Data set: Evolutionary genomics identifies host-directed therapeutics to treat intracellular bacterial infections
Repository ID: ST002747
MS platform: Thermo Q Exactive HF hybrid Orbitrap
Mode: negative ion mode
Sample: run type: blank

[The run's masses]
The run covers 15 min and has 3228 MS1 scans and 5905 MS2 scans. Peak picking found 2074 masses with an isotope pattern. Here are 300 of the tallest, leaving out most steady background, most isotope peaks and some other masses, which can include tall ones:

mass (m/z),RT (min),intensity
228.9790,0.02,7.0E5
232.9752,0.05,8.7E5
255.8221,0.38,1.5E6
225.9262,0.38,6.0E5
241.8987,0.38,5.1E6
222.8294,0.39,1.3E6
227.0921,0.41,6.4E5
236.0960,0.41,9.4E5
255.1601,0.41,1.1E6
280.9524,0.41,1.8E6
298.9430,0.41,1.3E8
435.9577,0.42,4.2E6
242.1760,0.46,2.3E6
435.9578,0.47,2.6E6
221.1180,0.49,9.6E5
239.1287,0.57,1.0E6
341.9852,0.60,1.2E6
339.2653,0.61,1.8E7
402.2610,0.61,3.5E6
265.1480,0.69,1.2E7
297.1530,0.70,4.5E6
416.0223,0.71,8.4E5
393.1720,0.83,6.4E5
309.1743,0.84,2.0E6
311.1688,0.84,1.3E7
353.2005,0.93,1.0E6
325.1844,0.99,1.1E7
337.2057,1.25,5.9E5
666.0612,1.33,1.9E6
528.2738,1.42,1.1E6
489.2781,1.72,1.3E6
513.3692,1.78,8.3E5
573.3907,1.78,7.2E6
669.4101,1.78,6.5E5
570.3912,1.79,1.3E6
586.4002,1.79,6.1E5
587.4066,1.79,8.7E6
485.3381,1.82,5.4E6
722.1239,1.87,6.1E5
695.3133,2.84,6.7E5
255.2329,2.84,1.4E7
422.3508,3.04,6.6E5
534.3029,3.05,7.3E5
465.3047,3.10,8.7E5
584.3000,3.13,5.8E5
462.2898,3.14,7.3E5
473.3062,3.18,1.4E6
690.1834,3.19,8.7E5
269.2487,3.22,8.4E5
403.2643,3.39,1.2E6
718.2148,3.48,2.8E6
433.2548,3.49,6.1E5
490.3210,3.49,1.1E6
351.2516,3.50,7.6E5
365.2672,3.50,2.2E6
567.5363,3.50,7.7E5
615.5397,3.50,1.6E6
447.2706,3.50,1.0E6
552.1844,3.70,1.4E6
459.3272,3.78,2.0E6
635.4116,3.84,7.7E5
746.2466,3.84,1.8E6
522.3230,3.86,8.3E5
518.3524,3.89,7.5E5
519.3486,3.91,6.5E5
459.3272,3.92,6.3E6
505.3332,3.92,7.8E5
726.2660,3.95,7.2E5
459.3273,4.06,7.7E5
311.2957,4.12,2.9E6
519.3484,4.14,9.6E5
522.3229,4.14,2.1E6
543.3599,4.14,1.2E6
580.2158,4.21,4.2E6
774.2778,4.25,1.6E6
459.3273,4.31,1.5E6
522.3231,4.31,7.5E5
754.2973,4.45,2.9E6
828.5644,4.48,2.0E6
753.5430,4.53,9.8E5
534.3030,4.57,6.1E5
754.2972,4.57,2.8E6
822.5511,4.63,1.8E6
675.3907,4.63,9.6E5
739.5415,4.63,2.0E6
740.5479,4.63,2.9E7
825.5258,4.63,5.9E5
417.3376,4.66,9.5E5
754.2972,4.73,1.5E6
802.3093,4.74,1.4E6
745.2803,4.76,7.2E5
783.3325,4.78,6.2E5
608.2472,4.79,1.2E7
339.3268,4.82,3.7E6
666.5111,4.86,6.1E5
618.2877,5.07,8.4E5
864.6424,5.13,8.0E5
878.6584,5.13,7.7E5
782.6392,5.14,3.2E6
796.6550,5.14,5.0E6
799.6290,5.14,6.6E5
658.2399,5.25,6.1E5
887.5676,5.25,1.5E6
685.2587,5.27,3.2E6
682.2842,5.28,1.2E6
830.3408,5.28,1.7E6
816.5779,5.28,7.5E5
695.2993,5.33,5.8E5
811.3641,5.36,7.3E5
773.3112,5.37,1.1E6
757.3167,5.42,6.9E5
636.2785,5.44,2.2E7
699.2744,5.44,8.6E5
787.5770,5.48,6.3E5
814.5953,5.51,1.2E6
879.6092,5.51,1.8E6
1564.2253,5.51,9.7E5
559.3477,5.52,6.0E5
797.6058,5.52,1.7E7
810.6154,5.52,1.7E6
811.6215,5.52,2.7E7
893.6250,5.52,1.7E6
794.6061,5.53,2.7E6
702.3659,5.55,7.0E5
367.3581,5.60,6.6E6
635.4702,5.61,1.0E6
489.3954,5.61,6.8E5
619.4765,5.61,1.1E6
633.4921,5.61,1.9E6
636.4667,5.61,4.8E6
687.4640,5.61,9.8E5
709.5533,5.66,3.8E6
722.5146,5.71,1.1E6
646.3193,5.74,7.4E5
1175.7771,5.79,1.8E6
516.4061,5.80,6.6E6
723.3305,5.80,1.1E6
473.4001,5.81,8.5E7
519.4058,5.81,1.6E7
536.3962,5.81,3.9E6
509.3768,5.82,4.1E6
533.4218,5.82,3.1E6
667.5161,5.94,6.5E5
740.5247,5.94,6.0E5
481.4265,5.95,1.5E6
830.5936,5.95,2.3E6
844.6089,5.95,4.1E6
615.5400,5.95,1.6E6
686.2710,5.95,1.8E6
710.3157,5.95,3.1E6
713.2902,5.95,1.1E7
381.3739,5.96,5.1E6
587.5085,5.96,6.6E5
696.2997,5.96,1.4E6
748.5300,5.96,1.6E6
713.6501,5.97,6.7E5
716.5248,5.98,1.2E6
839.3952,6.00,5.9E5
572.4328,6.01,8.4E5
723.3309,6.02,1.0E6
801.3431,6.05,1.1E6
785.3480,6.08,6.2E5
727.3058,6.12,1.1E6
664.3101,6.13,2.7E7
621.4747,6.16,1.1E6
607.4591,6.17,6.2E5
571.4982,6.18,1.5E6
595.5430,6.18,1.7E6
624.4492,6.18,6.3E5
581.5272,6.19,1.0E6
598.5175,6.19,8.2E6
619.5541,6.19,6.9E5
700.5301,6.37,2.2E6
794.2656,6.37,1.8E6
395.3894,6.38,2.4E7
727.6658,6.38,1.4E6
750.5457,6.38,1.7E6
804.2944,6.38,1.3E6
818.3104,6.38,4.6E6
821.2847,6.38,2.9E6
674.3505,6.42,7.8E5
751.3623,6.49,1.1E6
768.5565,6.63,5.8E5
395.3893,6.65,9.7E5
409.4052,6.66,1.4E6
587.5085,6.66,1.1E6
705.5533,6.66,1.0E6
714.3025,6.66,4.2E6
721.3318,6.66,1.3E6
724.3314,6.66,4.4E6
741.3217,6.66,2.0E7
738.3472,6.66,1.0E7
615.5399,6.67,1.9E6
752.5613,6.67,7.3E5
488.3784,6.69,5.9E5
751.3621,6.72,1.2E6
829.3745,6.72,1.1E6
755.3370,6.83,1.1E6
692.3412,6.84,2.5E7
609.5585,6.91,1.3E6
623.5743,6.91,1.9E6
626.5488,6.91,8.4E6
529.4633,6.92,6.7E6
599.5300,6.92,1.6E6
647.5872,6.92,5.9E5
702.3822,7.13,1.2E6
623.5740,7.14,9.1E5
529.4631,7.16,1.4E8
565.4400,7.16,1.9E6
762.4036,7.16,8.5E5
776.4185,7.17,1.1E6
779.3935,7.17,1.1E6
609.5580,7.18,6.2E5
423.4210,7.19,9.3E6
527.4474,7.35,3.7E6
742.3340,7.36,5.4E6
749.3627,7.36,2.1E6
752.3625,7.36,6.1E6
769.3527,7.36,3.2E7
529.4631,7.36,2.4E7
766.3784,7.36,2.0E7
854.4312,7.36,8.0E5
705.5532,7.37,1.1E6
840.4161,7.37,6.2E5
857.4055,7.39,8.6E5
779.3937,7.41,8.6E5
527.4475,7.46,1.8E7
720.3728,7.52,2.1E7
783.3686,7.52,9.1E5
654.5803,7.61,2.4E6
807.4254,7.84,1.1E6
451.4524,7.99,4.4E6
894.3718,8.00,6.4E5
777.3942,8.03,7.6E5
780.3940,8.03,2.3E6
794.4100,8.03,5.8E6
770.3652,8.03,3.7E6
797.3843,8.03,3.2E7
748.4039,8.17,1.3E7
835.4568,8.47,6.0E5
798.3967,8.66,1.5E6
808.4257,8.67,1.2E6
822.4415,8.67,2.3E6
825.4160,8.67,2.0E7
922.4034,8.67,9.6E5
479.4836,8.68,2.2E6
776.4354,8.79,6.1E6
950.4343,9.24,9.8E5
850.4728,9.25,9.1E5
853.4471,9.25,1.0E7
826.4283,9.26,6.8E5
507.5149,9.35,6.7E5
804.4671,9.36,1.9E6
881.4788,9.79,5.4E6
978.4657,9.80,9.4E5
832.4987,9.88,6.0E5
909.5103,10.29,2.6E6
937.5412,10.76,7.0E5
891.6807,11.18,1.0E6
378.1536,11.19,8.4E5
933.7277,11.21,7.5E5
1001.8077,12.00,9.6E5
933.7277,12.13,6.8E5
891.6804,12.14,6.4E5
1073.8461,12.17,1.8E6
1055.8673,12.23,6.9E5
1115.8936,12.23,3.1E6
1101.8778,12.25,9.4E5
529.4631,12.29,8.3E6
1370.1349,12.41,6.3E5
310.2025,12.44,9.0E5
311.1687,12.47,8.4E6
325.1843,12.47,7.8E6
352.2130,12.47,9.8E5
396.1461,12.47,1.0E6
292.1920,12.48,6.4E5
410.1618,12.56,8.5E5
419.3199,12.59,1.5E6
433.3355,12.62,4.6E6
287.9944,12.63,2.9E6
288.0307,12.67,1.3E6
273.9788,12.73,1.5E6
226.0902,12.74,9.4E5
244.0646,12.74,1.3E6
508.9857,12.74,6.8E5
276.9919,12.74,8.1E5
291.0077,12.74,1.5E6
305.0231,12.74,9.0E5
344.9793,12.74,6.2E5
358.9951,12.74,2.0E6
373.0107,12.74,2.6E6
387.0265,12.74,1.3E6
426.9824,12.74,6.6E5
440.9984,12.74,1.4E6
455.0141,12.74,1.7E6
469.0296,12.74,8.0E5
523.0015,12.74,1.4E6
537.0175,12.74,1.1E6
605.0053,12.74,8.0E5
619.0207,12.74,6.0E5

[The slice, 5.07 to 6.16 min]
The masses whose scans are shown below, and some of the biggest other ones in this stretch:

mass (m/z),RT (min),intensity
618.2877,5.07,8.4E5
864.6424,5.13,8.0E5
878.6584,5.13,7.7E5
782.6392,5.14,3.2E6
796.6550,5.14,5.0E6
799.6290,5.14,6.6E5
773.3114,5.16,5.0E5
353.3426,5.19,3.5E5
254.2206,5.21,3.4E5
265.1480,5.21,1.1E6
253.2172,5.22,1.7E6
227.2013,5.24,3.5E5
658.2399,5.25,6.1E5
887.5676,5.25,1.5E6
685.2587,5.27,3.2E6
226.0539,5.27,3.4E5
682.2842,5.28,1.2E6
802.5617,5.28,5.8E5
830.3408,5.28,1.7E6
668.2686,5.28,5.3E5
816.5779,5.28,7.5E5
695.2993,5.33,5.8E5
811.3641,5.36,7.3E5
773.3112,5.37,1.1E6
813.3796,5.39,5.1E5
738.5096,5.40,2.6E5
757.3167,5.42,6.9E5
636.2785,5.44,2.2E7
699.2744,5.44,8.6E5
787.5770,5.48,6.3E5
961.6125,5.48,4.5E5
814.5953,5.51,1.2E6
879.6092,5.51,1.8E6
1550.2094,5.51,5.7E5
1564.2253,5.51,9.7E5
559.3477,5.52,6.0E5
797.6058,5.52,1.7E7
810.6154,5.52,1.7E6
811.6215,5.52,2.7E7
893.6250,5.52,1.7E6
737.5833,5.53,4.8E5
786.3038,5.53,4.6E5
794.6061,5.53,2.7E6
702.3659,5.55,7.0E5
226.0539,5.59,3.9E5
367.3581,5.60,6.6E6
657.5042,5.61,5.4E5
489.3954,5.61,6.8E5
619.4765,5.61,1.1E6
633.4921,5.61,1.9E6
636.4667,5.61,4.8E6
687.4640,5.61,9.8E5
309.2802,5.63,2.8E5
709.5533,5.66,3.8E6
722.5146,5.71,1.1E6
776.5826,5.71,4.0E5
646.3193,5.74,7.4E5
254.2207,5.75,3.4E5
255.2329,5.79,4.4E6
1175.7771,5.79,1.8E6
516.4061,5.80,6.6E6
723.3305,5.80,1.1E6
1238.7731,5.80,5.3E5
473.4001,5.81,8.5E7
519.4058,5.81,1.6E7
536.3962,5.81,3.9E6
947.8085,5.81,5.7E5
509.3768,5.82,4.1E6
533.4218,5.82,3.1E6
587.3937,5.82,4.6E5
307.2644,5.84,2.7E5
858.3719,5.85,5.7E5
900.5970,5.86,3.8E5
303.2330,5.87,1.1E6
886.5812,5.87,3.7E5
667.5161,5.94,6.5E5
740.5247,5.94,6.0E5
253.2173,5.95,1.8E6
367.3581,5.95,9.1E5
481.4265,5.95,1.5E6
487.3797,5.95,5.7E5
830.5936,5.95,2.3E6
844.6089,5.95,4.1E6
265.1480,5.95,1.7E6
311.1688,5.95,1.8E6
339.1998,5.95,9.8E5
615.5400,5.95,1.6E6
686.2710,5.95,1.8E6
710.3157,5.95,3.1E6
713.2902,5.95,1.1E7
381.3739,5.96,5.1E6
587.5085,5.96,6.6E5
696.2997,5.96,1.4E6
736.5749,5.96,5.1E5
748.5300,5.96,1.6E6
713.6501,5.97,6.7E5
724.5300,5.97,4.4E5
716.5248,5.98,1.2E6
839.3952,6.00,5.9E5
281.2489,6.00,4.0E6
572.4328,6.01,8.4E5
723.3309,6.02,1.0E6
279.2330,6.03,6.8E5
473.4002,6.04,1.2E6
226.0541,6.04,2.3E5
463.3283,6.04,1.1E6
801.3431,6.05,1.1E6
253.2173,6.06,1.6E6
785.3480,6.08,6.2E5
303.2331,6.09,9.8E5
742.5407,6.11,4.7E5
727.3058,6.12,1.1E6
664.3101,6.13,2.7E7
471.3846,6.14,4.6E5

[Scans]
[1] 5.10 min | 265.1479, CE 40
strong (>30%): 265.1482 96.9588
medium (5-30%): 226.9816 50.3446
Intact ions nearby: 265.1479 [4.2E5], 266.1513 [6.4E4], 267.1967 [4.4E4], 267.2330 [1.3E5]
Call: Ion formula C12H25O4S-; adduct and structure open. A better scan would help confirm this.

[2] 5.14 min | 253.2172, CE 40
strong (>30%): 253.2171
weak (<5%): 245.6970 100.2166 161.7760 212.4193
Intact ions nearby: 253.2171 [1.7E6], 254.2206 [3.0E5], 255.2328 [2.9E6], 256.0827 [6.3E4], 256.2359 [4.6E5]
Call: Ion formula probably C16H29O2-. A better scan would help confirm this.

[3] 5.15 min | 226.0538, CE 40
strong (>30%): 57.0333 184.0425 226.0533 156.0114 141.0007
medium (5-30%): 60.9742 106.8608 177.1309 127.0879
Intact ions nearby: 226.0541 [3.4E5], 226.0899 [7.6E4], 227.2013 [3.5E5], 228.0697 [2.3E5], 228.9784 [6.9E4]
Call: Ion formula probably C10H12NO3S-. The call may need more than this one scan.

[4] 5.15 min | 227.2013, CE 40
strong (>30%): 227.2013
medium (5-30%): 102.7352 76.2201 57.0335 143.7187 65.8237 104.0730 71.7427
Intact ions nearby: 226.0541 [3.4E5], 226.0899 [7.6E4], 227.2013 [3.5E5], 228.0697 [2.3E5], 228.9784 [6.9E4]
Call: Ion formula C14H27O2-; adduct and structure open. Possibly formed in the source.

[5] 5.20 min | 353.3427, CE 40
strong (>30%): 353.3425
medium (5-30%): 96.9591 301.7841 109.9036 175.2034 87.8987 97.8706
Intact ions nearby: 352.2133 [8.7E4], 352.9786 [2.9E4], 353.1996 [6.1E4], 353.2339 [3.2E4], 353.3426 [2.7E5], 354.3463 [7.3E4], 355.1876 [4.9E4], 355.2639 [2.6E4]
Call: Ion formula probably C23H45O2-.

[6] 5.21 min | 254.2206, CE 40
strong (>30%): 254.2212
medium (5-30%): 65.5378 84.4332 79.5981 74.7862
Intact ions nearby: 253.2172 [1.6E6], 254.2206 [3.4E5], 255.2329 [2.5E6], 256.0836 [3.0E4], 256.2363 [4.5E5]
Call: Ion formula probably C16H29O2-. What was isolated is the M+1 isotope of that ion.

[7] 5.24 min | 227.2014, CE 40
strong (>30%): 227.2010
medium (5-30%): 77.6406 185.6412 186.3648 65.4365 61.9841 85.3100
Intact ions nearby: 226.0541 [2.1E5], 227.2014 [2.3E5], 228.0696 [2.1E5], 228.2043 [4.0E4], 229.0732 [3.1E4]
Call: Ion formula probably C14H27O2-. Possibly formed in the source.

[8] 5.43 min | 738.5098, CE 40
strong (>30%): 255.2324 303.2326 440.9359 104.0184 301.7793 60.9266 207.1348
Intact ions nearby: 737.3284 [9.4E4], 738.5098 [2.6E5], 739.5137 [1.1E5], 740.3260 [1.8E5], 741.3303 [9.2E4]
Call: Ion formula C41H73NO8P-; adduct and structure open. A better scan would help confirm this. Some main peaks are unassigned, so the spectrum may be mixed.

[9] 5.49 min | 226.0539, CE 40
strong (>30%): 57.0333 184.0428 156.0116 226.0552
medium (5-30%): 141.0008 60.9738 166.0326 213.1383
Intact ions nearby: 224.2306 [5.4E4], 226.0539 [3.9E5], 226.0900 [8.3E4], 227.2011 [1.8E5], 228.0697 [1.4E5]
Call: Ion formula probably C10H12NO3S-. A better scan would help confirm this.

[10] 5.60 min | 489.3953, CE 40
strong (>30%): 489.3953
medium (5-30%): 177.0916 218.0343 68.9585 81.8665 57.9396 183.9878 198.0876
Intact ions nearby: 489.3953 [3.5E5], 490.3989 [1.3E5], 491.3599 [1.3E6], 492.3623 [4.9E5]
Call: Ion formula probably C31H53O4-.

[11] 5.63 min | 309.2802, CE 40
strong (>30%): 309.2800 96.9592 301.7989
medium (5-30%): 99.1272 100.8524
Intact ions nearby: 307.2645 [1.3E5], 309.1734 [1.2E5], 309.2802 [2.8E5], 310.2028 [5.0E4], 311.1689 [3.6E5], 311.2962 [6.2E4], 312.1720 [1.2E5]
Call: Ion formula probably C20H37O2-.

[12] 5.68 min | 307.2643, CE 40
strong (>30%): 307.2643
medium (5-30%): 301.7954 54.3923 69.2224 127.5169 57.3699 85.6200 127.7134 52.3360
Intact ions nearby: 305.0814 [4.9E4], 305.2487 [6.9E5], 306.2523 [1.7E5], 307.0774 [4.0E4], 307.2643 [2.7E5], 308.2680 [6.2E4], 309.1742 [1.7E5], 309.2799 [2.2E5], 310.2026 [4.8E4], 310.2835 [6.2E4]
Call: Ion formula probably C20H35O2-. Possibly formed in the source.

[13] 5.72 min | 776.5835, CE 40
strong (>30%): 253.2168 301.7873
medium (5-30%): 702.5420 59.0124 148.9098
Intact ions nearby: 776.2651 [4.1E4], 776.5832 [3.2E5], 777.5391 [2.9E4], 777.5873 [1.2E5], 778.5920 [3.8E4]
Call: Ion C42H83NO9P-, likely [M+CH3COO]- of C40H80NO7P; structure open. (p = 0.88). Class: Glycerophospholipids. A better scan would help confirm this.
Fragment ions:
  702.5420 C39H77NO7P-
  253.2168 C16H29O2-

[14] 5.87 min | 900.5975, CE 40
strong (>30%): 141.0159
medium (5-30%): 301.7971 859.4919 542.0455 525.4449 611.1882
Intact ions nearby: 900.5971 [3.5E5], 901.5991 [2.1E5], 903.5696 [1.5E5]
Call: Ion formula probably C48H87NO12P-. Another ion of the same compound would help confirm this. Some main peaks are unassigned, so the spectrum may be mixed.

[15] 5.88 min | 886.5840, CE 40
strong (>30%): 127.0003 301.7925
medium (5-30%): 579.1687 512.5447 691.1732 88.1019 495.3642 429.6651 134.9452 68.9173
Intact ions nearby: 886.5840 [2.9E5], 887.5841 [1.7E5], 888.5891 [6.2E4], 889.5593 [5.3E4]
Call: Ion formula probably C47H85NO12P-. Another ion of the same compound would help confirm this. Some main peaks are unassigned, so the spectrum may be mixed.

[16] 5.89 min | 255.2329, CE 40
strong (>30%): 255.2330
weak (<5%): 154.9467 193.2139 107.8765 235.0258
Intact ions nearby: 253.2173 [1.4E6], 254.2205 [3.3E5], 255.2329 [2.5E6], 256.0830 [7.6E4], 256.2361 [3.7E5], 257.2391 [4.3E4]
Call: Ion formula probably C16H31O2-.

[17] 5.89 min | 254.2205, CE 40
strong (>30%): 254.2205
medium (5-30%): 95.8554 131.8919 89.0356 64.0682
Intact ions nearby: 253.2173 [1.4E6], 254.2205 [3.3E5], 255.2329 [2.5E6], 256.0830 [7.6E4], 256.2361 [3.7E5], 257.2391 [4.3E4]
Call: Ion formula probably C16H29O2-. What was isolated is the M+1 isotope of that ion.

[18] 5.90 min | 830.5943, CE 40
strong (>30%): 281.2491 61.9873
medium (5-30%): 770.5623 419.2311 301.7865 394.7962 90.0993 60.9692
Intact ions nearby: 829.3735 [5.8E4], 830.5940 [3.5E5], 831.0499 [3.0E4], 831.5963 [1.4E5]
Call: Ion formula C45H85NO10P-; adduct and structure open. (p = 0.98). Class: Glycerophospholipids. A better scan would help confirm this.
Fragment ions:
  419.2311 C23H33NO6-•
  281.2491 C18H33O2-

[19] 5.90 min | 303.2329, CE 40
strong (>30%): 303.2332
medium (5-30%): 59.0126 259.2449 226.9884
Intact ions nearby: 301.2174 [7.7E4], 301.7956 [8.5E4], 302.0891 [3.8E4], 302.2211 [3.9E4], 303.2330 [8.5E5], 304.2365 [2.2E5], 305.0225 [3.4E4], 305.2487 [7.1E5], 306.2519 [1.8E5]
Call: Ion C20H31O2-, likely [M-H]- of C20H32O2; structure open.

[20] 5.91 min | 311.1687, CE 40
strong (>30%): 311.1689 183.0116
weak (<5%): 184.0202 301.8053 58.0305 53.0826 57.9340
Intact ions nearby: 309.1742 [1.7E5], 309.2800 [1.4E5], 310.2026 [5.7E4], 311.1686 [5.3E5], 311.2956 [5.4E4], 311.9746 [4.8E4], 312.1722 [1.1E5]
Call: Ion formula probably C17H27O3S-. (p = 0.60).
Fragment ions:
  311.1689 precursor
  184.0202 C8H8O3S-•
  183.0116 C8H7O3S-
Chance of each structure for C17H28O3S [M-H]-:
  6% 4-undecan-3-ylbenzenesulfonic acid, CCCCCCCCC(CC)c1ccc(S(=O)(=O)O)cc1
  6% C11-LAS, CCCCCCC(CCCC)c1ccc(S(=O)(=O)O)cc1
  6% 4-undecan-2-ylbenzenesulfonic acid, CCCCCCCCCC(C)c1ccc(S(=O)(=O)O)cc1
  3% 4-undecan-4-ylbenzenesulfonic acid, CCCCCCCC(CCC)c1ccc(S(=O)(=O)O)cc1 (in silico)
  3% 4-undecan-6-ylbenzenesulfonic acid, CCCCCC(CCCCC)c1ccc(S(=O)(=O)O)cc1
  76% not listed

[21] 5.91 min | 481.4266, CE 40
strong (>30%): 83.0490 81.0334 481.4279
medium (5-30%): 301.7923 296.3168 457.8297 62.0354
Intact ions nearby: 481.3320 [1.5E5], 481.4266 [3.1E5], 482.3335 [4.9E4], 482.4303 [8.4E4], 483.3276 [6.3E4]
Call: Formula candidates: C24H58N4O3P- 0.17.

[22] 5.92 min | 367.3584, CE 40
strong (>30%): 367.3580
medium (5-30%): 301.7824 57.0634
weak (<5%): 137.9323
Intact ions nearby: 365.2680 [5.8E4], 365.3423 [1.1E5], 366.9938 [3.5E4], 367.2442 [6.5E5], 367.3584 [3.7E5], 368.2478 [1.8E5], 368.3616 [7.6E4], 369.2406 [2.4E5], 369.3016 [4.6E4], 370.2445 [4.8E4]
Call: Ion formula probably C24H47O2-. The spectrum may be mixed.

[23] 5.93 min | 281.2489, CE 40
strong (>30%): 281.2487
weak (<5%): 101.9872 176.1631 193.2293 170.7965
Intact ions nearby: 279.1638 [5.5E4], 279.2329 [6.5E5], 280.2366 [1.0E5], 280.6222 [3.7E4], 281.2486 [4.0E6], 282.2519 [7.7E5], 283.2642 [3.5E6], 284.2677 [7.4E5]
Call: Ion formula probably C18H33O2-. Possibly formed in the source.

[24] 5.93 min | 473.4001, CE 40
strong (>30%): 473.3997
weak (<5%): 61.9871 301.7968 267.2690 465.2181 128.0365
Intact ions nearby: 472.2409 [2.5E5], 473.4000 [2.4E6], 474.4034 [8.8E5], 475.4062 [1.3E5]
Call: Ion formula probably C31H53O3-.

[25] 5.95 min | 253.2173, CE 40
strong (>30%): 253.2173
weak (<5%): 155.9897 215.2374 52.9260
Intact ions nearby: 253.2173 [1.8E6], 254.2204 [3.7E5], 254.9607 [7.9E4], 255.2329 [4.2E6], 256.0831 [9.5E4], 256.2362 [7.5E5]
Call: Ion formula probably C16H29O2-.

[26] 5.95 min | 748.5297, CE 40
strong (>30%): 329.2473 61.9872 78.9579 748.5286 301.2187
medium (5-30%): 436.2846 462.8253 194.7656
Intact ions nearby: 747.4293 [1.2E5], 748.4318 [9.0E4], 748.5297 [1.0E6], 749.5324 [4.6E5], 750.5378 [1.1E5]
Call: Ion formula C43H75NO7P-; adduct and structure open. A better scan would help confirm this.

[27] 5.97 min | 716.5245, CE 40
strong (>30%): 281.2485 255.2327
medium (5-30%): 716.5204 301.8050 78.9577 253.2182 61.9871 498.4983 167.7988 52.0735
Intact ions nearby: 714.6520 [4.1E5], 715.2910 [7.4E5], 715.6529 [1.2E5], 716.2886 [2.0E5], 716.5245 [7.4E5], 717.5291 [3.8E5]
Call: Ion C39H75NO8P-, likely [M-H]- of C39H76NO8P; structure open. A better scan would help confirm this. (p = 0.91).
Fragment ions:
  716.5204 precursor
  281.2485 C18H33O2-
  255.2327 C16H31O2-
  253.2182 C16H29O2-

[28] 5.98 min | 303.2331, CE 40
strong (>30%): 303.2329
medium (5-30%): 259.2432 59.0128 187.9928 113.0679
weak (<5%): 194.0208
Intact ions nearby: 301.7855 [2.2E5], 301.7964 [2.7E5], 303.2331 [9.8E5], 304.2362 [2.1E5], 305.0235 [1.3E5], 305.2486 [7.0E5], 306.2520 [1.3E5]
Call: Ion C20H31O2-, likely [M-H]- of C20H32O2; structure open.

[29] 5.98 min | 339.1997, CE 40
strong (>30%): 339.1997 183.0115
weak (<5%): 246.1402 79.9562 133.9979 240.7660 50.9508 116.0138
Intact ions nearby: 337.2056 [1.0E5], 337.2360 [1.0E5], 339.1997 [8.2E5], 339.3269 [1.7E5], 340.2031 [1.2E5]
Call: Ion formula probably C19H31O3S-. (p = 0.57).
Fragment ions:
  339.1997 precursor
  183.0115 C8H7O3S-
Chance of each structure for C19H32O3S [M-H]-:
  12% 4-tridecan-3-ylbenzenesulfonic acid, CCCCCCCCCCC(CC)c1ccc(S(=O)(=O)O)cc1
  5% 4-(5-methyldodecan-3-yl)benzenesulfonic acid, CCCCCCCC(C)CC(CC)c1ccc(S(=O)(=O)O)cc1
  3% 4-tridecylbenzenesulfonic acid, CCCCCCCCCCCCCc1ccc(S(=O)(=O)O)cc1
  80% not listed

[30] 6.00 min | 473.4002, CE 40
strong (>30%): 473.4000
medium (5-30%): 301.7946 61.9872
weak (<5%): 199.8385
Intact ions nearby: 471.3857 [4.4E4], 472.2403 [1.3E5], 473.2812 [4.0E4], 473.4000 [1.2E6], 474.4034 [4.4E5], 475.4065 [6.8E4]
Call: Ion formula probably C31H53O3-.

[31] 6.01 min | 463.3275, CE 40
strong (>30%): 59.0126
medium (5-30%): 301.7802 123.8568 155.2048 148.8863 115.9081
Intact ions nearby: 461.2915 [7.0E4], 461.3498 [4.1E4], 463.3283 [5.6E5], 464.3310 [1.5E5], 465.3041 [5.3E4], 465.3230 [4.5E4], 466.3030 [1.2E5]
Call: Ion formula probably C24H47O8-.

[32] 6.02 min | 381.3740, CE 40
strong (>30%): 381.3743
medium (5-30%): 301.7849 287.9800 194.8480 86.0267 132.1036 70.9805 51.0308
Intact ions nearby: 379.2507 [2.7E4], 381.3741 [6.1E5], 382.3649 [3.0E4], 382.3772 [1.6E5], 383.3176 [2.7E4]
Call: Ion formula probably C25H49O2-.

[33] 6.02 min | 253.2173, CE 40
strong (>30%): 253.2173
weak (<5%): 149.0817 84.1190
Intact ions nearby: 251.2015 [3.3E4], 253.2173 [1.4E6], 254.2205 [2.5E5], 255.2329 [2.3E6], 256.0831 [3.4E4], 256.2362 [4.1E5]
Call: Ion formula probably C16H29O2-. A better scan would help confirm this.

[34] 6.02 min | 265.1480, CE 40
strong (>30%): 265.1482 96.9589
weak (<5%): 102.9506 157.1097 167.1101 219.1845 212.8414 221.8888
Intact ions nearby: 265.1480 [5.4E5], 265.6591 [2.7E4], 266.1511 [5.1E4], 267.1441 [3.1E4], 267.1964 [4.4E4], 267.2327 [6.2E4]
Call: Ion formula probably C12H25O4S-.

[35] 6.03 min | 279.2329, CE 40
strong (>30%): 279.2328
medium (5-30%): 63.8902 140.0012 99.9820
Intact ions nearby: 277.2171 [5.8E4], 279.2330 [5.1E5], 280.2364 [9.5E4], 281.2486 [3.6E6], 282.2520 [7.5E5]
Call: Ion formula probably C18H31O2-.

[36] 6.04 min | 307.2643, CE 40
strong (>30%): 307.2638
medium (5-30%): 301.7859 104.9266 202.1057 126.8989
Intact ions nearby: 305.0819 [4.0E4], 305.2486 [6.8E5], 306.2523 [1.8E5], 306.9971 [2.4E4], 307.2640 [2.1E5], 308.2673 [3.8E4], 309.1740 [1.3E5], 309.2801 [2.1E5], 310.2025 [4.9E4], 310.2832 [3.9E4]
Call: Ion formula probably C20H35O2-. Possibly formed in the source.

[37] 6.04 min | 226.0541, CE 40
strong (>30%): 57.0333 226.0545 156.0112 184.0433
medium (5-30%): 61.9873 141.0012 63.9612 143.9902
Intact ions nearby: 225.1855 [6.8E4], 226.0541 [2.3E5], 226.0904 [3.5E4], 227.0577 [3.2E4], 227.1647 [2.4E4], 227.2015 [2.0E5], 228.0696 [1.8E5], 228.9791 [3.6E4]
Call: Ion formula C10H12NO3S-; adduct and structure open. A better scan would help confirm this.

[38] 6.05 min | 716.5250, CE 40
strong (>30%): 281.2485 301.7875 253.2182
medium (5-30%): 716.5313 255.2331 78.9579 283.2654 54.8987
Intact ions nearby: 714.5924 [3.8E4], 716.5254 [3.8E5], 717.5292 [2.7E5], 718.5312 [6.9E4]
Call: Ion C39H75NO8P-, likely [M-H]- of C39H76NO8P; structure open. (p = 0.95).
Fragment ions:
  716.5313 precursor
  281.2485 C18H33O2-
  255.2331 C16H31O2-
  253.2182 C16H29O2-

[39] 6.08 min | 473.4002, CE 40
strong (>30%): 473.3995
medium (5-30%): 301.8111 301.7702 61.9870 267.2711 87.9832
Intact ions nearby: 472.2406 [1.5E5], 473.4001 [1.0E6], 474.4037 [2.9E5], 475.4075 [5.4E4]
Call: Ion formula probably C31H53O3-. A better scan would help confirm this.

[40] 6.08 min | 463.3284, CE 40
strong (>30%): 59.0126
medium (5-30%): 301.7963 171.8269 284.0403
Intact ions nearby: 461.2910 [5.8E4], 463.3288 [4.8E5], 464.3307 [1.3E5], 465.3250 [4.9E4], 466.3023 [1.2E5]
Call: Ion formula probably C24H47O8-. A better scan would help confirm this.

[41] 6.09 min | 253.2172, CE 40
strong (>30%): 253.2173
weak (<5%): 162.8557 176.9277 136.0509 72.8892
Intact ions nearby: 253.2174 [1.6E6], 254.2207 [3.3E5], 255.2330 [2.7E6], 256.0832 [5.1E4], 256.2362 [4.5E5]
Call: Ion formula probably C16H29O2-. Possibly formed in the source.

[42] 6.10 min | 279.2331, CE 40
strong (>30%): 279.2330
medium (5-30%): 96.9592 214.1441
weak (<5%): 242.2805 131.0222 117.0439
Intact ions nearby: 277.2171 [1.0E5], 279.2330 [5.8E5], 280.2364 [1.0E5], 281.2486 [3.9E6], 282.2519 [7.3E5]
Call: Ion formula probably C18H31O2-. Possibly formed in the source.

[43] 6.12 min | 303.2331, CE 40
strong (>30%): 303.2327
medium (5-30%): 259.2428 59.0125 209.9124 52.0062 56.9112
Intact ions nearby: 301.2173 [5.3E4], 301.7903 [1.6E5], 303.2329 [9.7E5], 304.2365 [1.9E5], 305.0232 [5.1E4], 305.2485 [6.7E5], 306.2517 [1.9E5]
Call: Ion C20H31O2-, likely [M-H]- of C20H32O2; structure open.

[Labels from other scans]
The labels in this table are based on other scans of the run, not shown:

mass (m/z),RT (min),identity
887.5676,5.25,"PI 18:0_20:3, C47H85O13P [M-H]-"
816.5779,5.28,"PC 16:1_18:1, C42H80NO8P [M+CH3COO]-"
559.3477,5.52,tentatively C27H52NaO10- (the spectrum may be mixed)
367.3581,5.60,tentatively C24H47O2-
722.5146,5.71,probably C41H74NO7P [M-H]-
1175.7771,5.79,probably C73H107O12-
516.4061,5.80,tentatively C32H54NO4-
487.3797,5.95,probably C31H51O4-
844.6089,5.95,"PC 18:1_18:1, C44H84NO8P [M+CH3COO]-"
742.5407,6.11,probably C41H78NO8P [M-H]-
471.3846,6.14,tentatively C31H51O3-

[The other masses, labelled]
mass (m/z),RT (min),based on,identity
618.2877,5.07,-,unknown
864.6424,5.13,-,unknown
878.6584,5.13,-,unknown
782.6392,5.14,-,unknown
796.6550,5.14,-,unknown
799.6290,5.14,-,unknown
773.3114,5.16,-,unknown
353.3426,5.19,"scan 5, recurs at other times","tentatively C23H45O2- (perhaps background, or a peak's tail)"
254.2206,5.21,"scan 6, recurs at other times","perhaps an isotope peak of C16H29O2- (perhaps background, or a peak's tail)"
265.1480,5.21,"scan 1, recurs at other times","probably C12H25O4S- (perhaps background, or a peak's tail)"
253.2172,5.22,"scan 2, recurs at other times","tentatively C16H29O2- (perhaps background, or a peak's tail)"
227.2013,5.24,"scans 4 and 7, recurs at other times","probably C14H27O2- (perhaps background, or a peak's tail)"
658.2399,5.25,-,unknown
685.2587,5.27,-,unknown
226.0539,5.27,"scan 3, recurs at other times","tentatively C10H12NO3S- (perhaps background, or a peak's tail)"
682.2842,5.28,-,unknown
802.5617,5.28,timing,probably [M+HCOO]- of the molecule that gives 816.5779 (PC 16:1_18:1)
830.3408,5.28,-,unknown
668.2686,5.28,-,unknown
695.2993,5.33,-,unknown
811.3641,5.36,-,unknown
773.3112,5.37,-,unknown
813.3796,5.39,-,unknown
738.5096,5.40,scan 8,probably C41H73NO8P- (the spectrum may be mixed)
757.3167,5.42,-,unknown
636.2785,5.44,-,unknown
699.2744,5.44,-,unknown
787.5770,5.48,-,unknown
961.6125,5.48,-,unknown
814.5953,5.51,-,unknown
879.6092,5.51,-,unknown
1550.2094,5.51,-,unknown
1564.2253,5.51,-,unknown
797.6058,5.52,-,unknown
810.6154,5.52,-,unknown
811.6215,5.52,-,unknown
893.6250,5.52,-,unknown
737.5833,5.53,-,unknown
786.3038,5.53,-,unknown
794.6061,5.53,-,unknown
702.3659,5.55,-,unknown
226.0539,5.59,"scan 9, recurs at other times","tentatively C10H12NO3S- (perhaps background, or a peak's tail)"
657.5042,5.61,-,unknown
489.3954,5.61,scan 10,tentatively C31H53O4-
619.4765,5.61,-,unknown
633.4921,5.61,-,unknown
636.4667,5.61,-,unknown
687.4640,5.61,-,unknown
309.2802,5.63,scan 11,tentatively C20H37O2-
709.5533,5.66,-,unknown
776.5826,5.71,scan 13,probably C40H80NO7P [M+CH3COO]-
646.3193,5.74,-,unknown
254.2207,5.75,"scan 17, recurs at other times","perhaps an isotope peak of C16H29O2- (perhaps background, or a peak's tail)"
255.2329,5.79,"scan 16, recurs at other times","tentatively C16H31O2- (perhaps background, or a peak's tail)"
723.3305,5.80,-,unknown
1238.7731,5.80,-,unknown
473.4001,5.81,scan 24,"tentatively C31H53O3-, which with 519.4058, 533.4218, 509.3768, 536.3962, 587.3937 and 947.8085 fits [M-H]- of C31H54O3"
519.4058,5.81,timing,probably [M+HCOO]- of the molecule that gives 473.4001 (tentatively C31H54O3)
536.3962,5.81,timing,probably [M+NO3]- of the molecule that gives 473.4001 (tentatively C31H54O3)
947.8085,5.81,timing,probably [2M-H]- of the molecule that gives 473.4001 (tentatively C31H54O3)
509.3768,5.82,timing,probably [M+Cl]- of the molecule that gives 473.4001 (tentatively C31H54O3)
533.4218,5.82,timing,probably [M+CH3COO]- of the molecule that gives 473.4001 (tentatively C31H54O3)
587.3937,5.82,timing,probably [M+CF3COO]- of the molecule that gives 473.4001 (tentatively C31H54O3)
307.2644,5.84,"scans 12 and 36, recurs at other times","tentatively C20H35O2- (perhaps background, or a peak's tail)"
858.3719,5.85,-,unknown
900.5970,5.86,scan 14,tentatively C48H87NO12P- (the spectrum may be mixed)
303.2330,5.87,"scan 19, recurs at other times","probably C20H32O2 [M-H]- (perhaps background, or a peak's tail)"
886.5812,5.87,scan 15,tentatively C47H85NO12P- (the spectrum may be mixed)
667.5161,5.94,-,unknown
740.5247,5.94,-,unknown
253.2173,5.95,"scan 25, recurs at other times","tentatively C16H29O2- (perhaps background, or a peak's tail)"
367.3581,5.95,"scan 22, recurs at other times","tentatively C24H47O2- (the spectrum may be mixed) (perhaps background, or a peak's tail)"
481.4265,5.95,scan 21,unknown
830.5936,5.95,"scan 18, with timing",probably [M+HCOO]- of the molecule that gives 844.6089 (PC 18:1_18:1)
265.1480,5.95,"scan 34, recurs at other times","tentatively C12H25O4S- (perhaps background, or a peak's tail)"
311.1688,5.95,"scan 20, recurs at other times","tentatively C17H27O3S- (perhaps background, or a peak's tail)"
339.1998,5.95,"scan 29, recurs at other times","tentatively C19H31O3S- (perhaps background, or a peak's tail)"
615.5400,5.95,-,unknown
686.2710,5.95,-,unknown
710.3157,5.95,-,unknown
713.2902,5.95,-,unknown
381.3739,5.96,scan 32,tentatively C25H49O2-
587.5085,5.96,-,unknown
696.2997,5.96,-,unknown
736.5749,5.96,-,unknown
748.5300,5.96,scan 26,probably C43H75NO7P-
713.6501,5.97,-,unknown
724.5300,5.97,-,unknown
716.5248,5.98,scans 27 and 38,probably C39H76NO8P [M-H]-
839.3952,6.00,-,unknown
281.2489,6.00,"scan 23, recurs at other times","tentatively C18H33O2- (perhaps background, or a peak's tail)"
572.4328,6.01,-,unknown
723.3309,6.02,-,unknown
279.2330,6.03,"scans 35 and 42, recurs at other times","tentatively C18H31O2- (perhaps background, or a peak's tail)"
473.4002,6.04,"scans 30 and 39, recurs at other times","tentatively C31H53O3- (perhaps background, or a peak's tail)"
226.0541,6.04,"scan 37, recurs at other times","probably C10H12NO3S- (perhaps background, or a peak's tail)"
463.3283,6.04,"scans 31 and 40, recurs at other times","tentatively C24H47O8- (perhaps background, or a peak's tail)"
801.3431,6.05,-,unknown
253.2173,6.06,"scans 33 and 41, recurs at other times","tentatively C16H29O2- (perhaps background, or a peak's tail)"
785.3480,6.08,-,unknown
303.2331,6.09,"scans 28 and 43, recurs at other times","probably C20H32O2 [M-H]- (perhaps background, or a peak's tail)"
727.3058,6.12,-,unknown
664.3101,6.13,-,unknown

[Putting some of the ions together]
- At 5.28 min, 2 masses probably come from one molecule, PC 16:1_18:1 (C42H80NO8P): 816.5779 [M+CH3COO]- and 802.5617 [M+HCOO]-.
- At 5.81 min, 7 masses probably come from one molecule, C31H54O3: 473.4001 [M-H]-, 519.4058 [M+HCOO]-, 533.4218 [M+CH3COO]-, 509.3768 [M+Cl]-, 536.3962 [M+NO3]-, 587.3937 [M+CF3COO]- and 947.8085 [2M-H]-.
- At 5.95 min, 2 masses probably come from one molecule, PC 18:1_18:1 (C44H84NO8P): 844.6089 [M+CH3COO]- and 830.5936 [M+HCOO]-.